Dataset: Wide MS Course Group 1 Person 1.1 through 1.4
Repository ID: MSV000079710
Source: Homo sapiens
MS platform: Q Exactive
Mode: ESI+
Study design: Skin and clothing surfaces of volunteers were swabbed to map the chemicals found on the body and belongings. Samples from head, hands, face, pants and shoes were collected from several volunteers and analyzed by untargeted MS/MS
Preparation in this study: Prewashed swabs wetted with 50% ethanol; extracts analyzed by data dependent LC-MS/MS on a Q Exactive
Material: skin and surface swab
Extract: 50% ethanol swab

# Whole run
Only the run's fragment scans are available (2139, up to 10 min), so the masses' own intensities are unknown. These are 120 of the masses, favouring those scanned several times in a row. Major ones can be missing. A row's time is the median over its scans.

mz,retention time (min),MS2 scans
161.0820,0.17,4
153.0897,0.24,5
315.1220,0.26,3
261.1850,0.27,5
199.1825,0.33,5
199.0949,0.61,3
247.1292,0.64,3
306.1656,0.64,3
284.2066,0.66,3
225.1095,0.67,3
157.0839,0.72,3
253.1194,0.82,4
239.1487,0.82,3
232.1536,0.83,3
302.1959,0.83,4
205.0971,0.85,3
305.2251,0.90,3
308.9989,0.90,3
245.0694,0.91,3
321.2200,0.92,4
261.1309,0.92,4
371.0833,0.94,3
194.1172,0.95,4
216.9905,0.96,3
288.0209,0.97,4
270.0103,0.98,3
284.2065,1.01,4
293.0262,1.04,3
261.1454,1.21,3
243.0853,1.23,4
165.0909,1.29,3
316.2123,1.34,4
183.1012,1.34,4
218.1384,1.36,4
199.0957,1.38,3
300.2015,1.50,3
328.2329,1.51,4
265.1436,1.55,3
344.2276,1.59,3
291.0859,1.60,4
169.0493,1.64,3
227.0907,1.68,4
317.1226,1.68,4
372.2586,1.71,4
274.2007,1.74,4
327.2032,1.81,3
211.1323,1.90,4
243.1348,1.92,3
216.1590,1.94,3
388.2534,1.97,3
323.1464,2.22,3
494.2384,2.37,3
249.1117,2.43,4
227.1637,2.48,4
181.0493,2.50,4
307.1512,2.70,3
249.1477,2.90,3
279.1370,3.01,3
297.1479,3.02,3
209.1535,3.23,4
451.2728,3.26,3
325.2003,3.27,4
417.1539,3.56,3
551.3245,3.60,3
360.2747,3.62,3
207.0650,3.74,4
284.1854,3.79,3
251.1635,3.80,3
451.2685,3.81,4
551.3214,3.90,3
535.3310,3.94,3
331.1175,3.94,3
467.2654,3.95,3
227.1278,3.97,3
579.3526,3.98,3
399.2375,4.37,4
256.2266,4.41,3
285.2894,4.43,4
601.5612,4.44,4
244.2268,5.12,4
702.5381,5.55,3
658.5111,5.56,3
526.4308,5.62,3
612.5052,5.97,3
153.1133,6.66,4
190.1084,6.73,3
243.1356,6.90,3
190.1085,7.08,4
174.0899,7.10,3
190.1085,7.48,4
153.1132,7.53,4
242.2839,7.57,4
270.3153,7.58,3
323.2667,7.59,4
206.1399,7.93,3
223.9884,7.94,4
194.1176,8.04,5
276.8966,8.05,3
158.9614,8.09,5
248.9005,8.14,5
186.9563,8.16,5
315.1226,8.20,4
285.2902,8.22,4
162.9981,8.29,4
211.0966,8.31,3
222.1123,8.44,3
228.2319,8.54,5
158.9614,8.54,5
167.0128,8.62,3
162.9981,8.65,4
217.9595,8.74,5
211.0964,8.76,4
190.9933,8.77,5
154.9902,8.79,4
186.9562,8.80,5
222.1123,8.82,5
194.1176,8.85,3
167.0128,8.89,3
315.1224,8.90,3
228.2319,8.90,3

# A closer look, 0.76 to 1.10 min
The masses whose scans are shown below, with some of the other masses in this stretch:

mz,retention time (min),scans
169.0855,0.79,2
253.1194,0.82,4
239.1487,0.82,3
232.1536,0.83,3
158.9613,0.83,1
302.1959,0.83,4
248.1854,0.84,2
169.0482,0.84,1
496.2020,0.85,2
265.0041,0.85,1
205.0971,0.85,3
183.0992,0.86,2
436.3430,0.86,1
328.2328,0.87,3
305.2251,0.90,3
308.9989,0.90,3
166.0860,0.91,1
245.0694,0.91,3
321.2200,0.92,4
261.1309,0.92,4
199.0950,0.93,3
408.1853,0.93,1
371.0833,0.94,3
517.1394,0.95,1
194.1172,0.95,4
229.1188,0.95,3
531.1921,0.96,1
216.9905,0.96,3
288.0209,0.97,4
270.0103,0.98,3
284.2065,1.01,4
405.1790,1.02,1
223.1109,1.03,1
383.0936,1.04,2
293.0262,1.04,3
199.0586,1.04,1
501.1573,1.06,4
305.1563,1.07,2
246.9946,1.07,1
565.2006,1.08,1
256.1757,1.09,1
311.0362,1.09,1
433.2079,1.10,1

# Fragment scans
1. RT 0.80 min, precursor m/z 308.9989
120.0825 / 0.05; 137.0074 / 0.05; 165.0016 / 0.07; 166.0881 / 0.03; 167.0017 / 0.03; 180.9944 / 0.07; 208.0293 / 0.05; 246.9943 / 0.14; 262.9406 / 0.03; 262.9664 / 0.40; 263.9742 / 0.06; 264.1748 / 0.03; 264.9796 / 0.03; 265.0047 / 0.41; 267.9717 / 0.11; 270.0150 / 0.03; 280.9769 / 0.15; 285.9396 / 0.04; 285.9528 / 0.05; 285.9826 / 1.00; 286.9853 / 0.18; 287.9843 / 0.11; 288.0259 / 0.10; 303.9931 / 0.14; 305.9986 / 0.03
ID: Reads as iron adduct ion (FeC11H13N2O3S+). Estimated probability 0.74.

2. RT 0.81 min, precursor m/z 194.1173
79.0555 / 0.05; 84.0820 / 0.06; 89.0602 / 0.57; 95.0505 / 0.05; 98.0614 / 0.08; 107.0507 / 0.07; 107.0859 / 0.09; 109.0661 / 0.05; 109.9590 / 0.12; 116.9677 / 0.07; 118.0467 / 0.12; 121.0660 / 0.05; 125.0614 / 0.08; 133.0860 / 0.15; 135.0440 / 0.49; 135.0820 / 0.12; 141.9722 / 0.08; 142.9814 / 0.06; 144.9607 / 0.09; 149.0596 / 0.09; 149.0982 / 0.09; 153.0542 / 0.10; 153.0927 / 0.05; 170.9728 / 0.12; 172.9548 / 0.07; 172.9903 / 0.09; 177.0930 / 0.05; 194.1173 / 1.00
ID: The ion is C11H16NO2+.

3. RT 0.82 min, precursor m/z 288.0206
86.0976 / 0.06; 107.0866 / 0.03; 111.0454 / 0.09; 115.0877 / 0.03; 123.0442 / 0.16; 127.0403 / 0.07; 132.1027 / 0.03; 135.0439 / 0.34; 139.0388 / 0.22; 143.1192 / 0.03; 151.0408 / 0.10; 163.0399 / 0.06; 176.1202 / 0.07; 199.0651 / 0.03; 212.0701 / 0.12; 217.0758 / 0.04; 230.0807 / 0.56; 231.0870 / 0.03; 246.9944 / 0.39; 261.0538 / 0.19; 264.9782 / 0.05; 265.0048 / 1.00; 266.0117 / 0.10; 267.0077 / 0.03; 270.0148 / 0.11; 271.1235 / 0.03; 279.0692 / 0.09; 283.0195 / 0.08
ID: No confident match or formula.

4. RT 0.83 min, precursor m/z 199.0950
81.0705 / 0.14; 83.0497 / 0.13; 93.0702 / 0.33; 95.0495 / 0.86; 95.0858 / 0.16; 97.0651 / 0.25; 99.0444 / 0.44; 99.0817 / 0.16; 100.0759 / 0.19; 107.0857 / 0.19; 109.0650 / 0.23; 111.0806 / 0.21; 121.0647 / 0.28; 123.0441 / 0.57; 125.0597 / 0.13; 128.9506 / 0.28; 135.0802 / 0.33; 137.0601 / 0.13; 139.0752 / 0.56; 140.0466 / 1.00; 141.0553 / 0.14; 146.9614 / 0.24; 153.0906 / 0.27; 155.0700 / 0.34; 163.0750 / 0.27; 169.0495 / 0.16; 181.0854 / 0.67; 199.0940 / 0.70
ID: Neutral losses: H2O to 181.0854, CH2O2 to 153.0906, C2H4O2 to 139.0752, CH2O2 + H2O to 135.0802. Low-mass fragments fit 141.0553 C7H9O3+, 137.0601 C8H9O2+, 135.0802 C9H11O+, 125.0597 C7H9O2+, 123.0441 C7H7O2+, 121.0647 C8H9O+, 111.0806 C7H11O+, 109.0650 C7H9O+, 107.0857 C8H11+, 99.0444 C5H7O2+, 97.0651 C6H9O+, 95.0858 C7H11+, 95.0495 C6H7O+, 93.0702 C7H9+.

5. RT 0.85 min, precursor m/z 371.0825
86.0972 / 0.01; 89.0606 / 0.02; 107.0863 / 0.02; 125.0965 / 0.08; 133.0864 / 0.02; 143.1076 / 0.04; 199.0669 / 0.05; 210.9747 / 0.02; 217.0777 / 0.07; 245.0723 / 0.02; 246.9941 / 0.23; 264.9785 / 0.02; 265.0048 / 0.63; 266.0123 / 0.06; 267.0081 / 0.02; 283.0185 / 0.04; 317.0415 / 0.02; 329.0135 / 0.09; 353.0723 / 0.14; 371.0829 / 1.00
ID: Ranked ion formulas (unconfirmed): C13H15N4O9+ 0.65. The first would be C13H14N4O9 as [M+H]+. Assuming C13H15N4O9+: fragments: 353.0723 C13H13N4O8+, 283.0185 C10H7N2O8+, 265.0048 C5H5N4O9+, 246.9941 C5H3N4O8+. Neutral losses: H2O to 353.0723.

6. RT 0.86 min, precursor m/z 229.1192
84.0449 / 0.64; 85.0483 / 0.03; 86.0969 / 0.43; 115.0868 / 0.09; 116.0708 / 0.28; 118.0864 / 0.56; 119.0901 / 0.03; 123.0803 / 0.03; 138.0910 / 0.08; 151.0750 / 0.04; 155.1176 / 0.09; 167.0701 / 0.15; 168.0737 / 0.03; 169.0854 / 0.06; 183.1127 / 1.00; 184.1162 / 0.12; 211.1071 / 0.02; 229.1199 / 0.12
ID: Best ion formula, uncertain: C10H17N2O4+. This scan alone may not settle the call. Estimated probability 0.76.
Annotated peaks: 84.0449 = C4H6NO+; 86.0969 = C5H12N+; 115.0868 = C5H11N2O+; 116.0708 = C5H10NO2+; 118.0864 = C5H12NO2+; 138.0910 = C8H12NO+; 155.1176 = C8H15N2O+; 167.0701 = C9H11O3+; 169.0854 = C9H13O3+; 183.1127 = C9H15N2O2+; 229.1199 = C10H17N2O4+ (precursor)
Structure candidates for C10H16N2O4 [M+H]+, most likely first: Pyroglutamylvaline, CC(C)C(NC(=O)C1CCC(=O)N1)C(=O)O, p=44%; 3-(3,6-dioxo-5-propan-2-ylpiperazin-2-yl)propanoic acid, CC(C)C1NC(=O)C(CCC(=O)O)NC1=O, p=3%; other, p=53%

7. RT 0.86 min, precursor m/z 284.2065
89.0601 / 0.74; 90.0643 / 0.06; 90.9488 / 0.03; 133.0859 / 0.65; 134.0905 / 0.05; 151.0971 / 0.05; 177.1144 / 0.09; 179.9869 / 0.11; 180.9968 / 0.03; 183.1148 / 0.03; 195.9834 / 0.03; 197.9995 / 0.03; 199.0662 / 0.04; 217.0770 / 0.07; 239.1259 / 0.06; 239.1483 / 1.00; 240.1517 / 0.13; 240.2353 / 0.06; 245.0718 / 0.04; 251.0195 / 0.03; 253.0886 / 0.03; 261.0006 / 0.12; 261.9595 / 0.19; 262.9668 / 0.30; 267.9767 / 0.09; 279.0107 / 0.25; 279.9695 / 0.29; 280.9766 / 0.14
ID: Best ion formula, uncertain: C12H30NO6+. Estimated probability 0.59.
Annotated peaks: 89.0601 = C4H9O2+; 133.0859 = C6H13O3+; 151.0971 = C6H15O4+; 239.1483 = C10H23O6+

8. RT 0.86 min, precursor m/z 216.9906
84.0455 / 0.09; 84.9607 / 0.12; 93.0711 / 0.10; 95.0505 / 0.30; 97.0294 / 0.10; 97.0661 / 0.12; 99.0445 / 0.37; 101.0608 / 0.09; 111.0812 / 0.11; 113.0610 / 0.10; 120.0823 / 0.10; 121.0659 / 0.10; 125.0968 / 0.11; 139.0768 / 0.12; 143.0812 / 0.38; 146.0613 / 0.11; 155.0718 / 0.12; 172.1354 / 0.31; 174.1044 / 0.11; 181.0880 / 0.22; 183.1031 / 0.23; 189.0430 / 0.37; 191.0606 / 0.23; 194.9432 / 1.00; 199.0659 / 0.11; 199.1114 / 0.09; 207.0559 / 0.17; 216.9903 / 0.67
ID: Unassigned.

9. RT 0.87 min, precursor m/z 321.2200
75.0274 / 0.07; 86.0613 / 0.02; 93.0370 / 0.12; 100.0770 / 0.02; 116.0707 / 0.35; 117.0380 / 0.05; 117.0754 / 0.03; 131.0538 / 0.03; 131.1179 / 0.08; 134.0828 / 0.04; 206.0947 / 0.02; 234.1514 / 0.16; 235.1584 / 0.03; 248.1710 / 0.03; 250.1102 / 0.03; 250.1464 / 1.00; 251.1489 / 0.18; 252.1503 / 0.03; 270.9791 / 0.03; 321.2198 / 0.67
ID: Low-mass fragments fit 131.1179 C6H15N2O+, 116.0707 C5H10NO2+.

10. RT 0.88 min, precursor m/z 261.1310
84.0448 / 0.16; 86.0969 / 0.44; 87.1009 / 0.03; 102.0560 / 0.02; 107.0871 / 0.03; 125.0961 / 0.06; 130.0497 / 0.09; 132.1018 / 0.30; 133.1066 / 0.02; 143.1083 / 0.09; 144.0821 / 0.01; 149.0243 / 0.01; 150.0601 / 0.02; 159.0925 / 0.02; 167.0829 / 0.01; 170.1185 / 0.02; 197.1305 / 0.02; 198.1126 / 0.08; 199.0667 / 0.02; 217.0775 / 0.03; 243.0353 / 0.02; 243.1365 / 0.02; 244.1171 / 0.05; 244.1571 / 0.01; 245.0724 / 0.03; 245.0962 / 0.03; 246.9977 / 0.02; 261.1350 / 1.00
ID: Low-mass fragments fit 132.1018 C6H14NO2+, 86.0969 C5H12N+, 84.0448 C4H6NO+. Possible markers: 86.0969 (leucine or isoleucine immonium), 84.0448 (glutamate or glutamine fragment).

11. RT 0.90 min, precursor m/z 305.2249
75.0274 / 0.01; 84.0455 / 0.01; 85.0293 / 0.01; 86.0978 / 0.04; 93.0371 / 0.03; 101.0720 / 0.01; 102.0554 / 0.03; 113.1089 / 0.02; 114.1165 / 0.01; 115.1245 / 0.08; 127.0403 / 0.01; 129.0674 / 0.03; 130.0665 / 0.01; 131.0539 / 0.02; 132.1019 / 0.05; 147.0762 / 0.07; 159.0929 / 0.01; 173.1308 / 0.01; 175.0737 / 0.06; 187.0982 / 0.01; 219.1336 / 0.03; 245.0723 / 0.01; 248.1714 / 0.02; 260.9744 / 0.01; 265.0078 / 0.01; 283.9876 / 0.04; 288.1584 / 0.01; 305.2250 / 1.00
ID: Low-mass fragments fit 132.1019 C6H14NO2+, 102.0554 C4H8NO2+.

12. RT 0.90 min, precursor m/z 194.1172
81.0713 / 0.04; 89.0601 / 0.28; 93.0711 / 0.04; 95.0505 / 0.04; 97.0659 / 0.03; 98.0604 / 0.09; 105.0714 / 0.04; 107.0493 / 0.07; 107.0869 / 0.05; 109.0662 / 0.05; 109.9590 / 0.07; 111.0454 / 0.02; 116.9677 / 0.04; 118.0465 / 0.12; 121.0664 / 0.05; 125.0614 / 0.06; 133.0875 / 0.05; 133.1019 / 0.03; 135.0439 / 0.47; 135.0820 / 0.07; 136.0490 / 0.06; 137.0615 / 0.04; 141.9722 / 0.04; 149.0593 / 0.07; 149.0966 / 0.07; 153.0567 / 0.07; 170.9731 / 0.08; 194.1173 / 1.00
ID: C11H16NO2+; most likely C11H15NO2 as [M+H]+. No structure assigned. Estimated probability 0.82.
Annotated peaks: 98.0604 = C5H8NO+; 107.0493 = C7H7O+; 133.1019 = C10H13+; 135.0439 = C8H7O2+; 149.0593 = C9H9O2+; 149.0966 = C10H13O+; 194.1173 = C11H16NO2+ (precursor)

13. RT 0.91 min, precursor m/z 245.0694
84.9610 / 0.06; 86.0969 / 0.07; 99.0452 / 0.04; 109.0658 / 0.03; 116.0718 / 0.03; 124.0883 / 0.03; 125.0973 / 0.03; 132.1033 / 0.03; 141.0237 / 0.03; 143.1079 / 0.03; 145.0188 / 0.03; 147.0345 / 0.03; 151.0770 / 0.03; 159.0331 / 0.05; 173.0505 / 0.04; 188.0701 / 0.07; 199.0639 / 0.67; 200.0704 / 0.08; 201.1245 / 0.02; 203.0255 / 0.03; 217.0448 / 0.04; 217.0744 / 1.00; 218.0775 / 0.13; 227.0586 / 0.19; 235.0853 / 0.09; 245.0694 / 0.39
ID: Likely metal adduct ion. Estimated probability 0.85.

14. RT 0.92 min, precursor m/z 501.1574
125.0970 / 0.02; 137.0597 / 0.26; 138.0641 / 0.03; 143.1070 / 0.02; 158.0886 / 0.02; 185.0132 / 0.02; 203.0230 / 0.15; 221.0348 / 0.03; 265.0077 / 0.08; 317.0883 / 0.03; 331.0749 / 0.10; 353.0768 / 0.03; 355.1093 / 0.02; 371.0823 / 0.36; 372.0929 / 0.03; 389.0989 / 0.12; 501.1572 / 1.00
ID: C20H30NaO13+; most likely C20H30O13 as [M+Na]+. No structure assigned. This scan alone may not settle the call. Estimated probability 0.91.
Annotated peaks: 137.0597 = C8H9O2+; 143.1070 = C8H15O2+; 371.0823 = C12H19O13+; 501.1572 = C20H30NaO13+ (precursor)

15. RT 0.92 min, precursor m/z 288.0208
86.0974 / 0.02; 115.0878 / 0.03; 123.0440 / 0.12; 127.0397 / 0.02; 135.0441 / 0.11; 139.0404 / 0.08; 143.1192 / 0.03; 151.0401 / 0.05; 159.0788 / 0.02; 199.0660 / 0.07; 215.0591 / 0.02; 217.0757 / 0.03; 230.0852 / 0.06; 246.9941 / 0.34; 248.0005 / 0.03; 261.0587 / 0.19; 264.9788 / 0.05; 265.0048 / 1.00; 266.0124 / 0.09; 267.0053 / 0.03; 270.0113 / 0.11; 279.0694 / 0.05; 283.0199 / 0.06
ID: Neutral losses: H2O to 270.0113.

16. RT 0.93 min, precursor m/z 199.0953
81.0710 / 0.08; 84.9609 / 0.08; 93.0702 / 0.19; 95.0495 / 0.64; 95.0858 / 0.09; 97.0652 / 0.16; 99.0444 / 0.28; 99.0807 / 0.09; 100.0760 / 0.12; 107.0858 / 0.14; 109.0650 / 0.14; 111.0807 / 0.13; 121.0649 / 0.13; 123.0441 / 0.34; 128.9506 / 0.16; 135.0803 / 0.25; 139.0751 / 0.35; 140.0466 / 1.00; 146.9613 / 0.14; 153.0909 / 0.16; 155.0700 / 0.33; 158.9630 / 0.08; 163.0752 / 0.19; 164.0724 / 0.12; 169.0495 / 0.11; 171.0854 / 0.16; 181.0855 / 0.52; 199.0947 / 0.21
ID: C10H15O4+; most likely C10H14O4 as [M+H]+. No structure assigned. This scan alone may not settle the call. Estimated probability 0.76.
Annotated peaks: 93.0702 = C7H9+; 95.0495 = C6H7O+; 95.0858 = C7H11+; 97.0652 = C6H9O+; 99.0444 = C5H7O2+; 99.0807 = C6H11O+; 107.0858 = C8H11+; 109.0650 = C7H9O+; 111.0807 = C7H11O+; 121.0649 = C8H9O+; 123.0441 = C7H7O2+; 135.0803 = C9H11O+; 139.0751 = C8H11O2+; 140.0466 = C7H8O3+•; 153.0909 = C9H13O2+; 155.0700 = C8H11O3+; 163.0752 = C10H11O2+; 169.0495 = C8H9O4+; 181.0855 = C10H13O3+; 199.0947 = C10H15O4+ (precursor)

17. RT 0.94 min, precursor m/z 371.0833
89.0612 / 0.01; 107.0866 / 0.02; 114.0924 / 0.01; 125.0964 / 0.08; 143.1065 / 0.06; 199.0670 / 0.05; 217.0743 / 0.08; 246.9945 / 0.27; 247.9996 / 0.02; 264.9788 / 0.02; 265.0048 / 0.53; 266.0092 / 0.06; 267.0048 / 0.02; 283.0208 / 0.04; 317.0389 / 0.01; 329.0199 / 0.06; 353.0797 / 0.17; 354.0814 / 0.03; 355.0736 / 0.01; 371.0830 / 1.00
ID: Low-mass fragments fit 143.1065 C8H15O2+.

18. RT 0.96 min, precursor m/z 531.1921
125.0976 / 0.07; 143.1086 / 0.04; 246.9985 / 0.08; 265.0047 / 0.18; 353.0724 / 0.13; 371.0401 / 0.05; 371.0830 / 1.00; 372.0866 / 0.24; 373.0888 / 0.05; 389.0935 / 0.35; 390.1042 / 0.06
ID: Ranked ion formulas (unconfirmed): C21H31N4O12+ 0.09.

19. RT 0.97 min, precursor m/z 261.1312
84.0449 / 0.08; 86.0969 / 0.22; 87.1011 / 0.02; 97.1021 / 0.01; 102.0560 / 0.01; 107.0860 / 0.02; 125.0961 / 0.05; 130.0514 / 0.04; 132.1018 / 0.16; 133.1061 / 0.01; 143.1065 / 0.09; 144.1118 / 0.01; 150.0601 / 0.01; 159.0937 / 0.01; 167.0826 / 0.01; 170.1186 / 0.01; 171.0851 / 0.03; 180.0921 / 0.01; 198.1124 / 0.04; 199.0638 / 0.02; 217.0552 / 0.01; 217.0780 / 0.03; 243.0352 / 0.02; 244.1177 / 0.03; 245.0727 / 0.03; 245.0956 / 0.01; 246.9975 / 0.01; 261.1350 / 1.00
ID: Low-mass fragments fit 143.1065 C8H15O2+, 132.1018 C6H14NO2+, 107.0860 C8H11+, 86.0969 C5H12N+, 84.0449 C4H6NO+. Possible markers: 86.0969 (leucine or isoleucine immonium), 84.0449 (glutamate or glutamine fragment).

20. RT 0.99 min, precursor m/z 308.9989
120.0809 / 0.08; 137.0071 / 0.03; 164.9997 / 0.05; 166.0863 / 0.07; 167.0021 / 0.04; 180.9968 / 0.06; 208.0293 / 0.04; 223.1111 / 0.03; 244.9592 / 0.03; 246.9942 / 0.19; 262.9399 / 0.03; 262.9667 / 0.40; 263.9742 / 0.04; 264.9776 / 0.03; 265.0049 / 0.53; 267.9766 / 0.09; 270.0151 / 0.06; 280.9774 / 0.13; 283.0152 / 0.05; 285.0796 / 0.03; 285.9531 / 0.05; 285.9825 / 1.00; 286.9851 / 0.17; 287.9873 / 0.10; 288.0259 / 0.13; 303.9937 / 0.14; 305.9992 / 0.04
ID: Reads as iron adduct ion (FeC11H13N2O3S+). Estimated probability 0.74.

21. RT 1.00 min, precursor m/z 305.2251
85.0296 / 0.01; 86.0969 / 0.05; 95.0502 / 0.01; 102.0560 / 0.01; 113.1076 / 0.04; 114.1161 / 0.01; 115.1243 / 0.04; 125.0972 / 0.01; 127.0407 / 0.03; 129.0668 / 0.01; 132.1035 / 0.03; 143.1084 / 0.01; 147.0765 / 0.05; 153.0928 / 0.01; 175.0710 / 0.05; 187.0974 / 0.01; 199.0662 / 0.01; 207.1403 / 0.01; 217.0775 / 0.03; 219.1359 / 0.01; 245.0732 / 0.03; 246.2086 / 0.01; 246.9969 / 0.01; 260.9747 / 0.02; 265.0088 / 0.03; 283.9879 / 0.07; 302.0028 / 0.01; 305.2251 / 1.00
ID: Low-mass fragments fit 113.1076 C6H13N2+, 86.0969 C5H12N+. Possible markers: 86.0969 (leucine or isoleucine immonium).

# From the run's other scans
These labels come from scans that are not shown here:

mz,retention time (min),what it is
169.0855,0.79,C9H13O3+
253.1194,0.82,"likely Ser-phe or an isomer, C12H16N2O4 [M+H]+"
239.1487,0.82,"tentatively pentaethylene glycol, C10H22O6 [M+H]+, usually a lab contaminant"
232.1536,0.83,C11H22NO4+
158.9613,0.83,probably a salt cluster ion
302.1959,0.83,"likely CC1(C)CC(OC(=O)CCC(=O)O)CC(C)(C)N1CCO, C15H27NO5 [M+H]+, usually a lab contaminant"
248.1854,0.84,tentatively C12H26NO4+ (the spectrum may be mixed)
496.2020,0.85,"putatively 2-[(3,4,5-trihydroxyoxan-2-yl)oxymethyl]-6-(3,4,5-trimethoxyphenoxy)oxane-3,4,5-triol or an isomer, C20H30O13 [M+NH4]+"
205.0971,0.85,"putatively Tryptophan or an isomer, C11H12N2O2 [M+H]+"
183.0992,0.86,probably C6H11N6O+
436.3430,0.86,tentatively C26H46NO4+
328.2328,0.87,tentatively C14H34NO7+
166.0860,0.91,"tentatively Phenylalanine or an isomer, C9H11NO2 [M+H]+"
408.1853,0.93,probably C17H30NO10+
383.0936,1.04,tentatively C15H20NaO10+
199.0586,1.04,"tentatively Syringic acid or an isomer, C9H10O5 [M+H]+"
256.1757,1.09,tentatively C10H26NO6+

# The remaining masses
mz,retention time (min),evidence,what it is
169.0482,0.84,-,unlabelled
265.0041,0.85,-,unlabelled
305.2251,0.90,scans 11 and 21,unlabelled
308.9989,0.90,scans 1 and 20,probably an iron adduct ion
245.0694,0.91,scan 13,probably a metal adduct ion
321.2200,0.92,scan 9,unlabelled
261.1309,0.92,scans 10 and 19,unlabelled
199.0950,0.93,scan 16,probably C10H14O4 [M+H]+
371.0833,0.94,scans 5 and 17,unlabelled
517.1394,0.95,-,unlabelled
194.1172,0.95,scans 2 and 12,probably C11H15NO2 [M+H]+
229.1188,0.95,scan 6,tentatively C10H17N2O4+
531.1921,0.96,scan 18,unlabelled
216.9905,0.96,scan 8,unlabelled
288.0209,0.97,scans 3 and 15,unlabelled
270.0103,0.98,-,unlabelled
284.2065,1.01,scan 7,tentatively C12H30NO6+
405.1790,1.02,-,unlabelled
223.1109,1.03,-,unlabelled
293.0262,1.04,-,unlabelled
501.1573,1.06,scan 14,probably C20H30O13 [M+Na]+
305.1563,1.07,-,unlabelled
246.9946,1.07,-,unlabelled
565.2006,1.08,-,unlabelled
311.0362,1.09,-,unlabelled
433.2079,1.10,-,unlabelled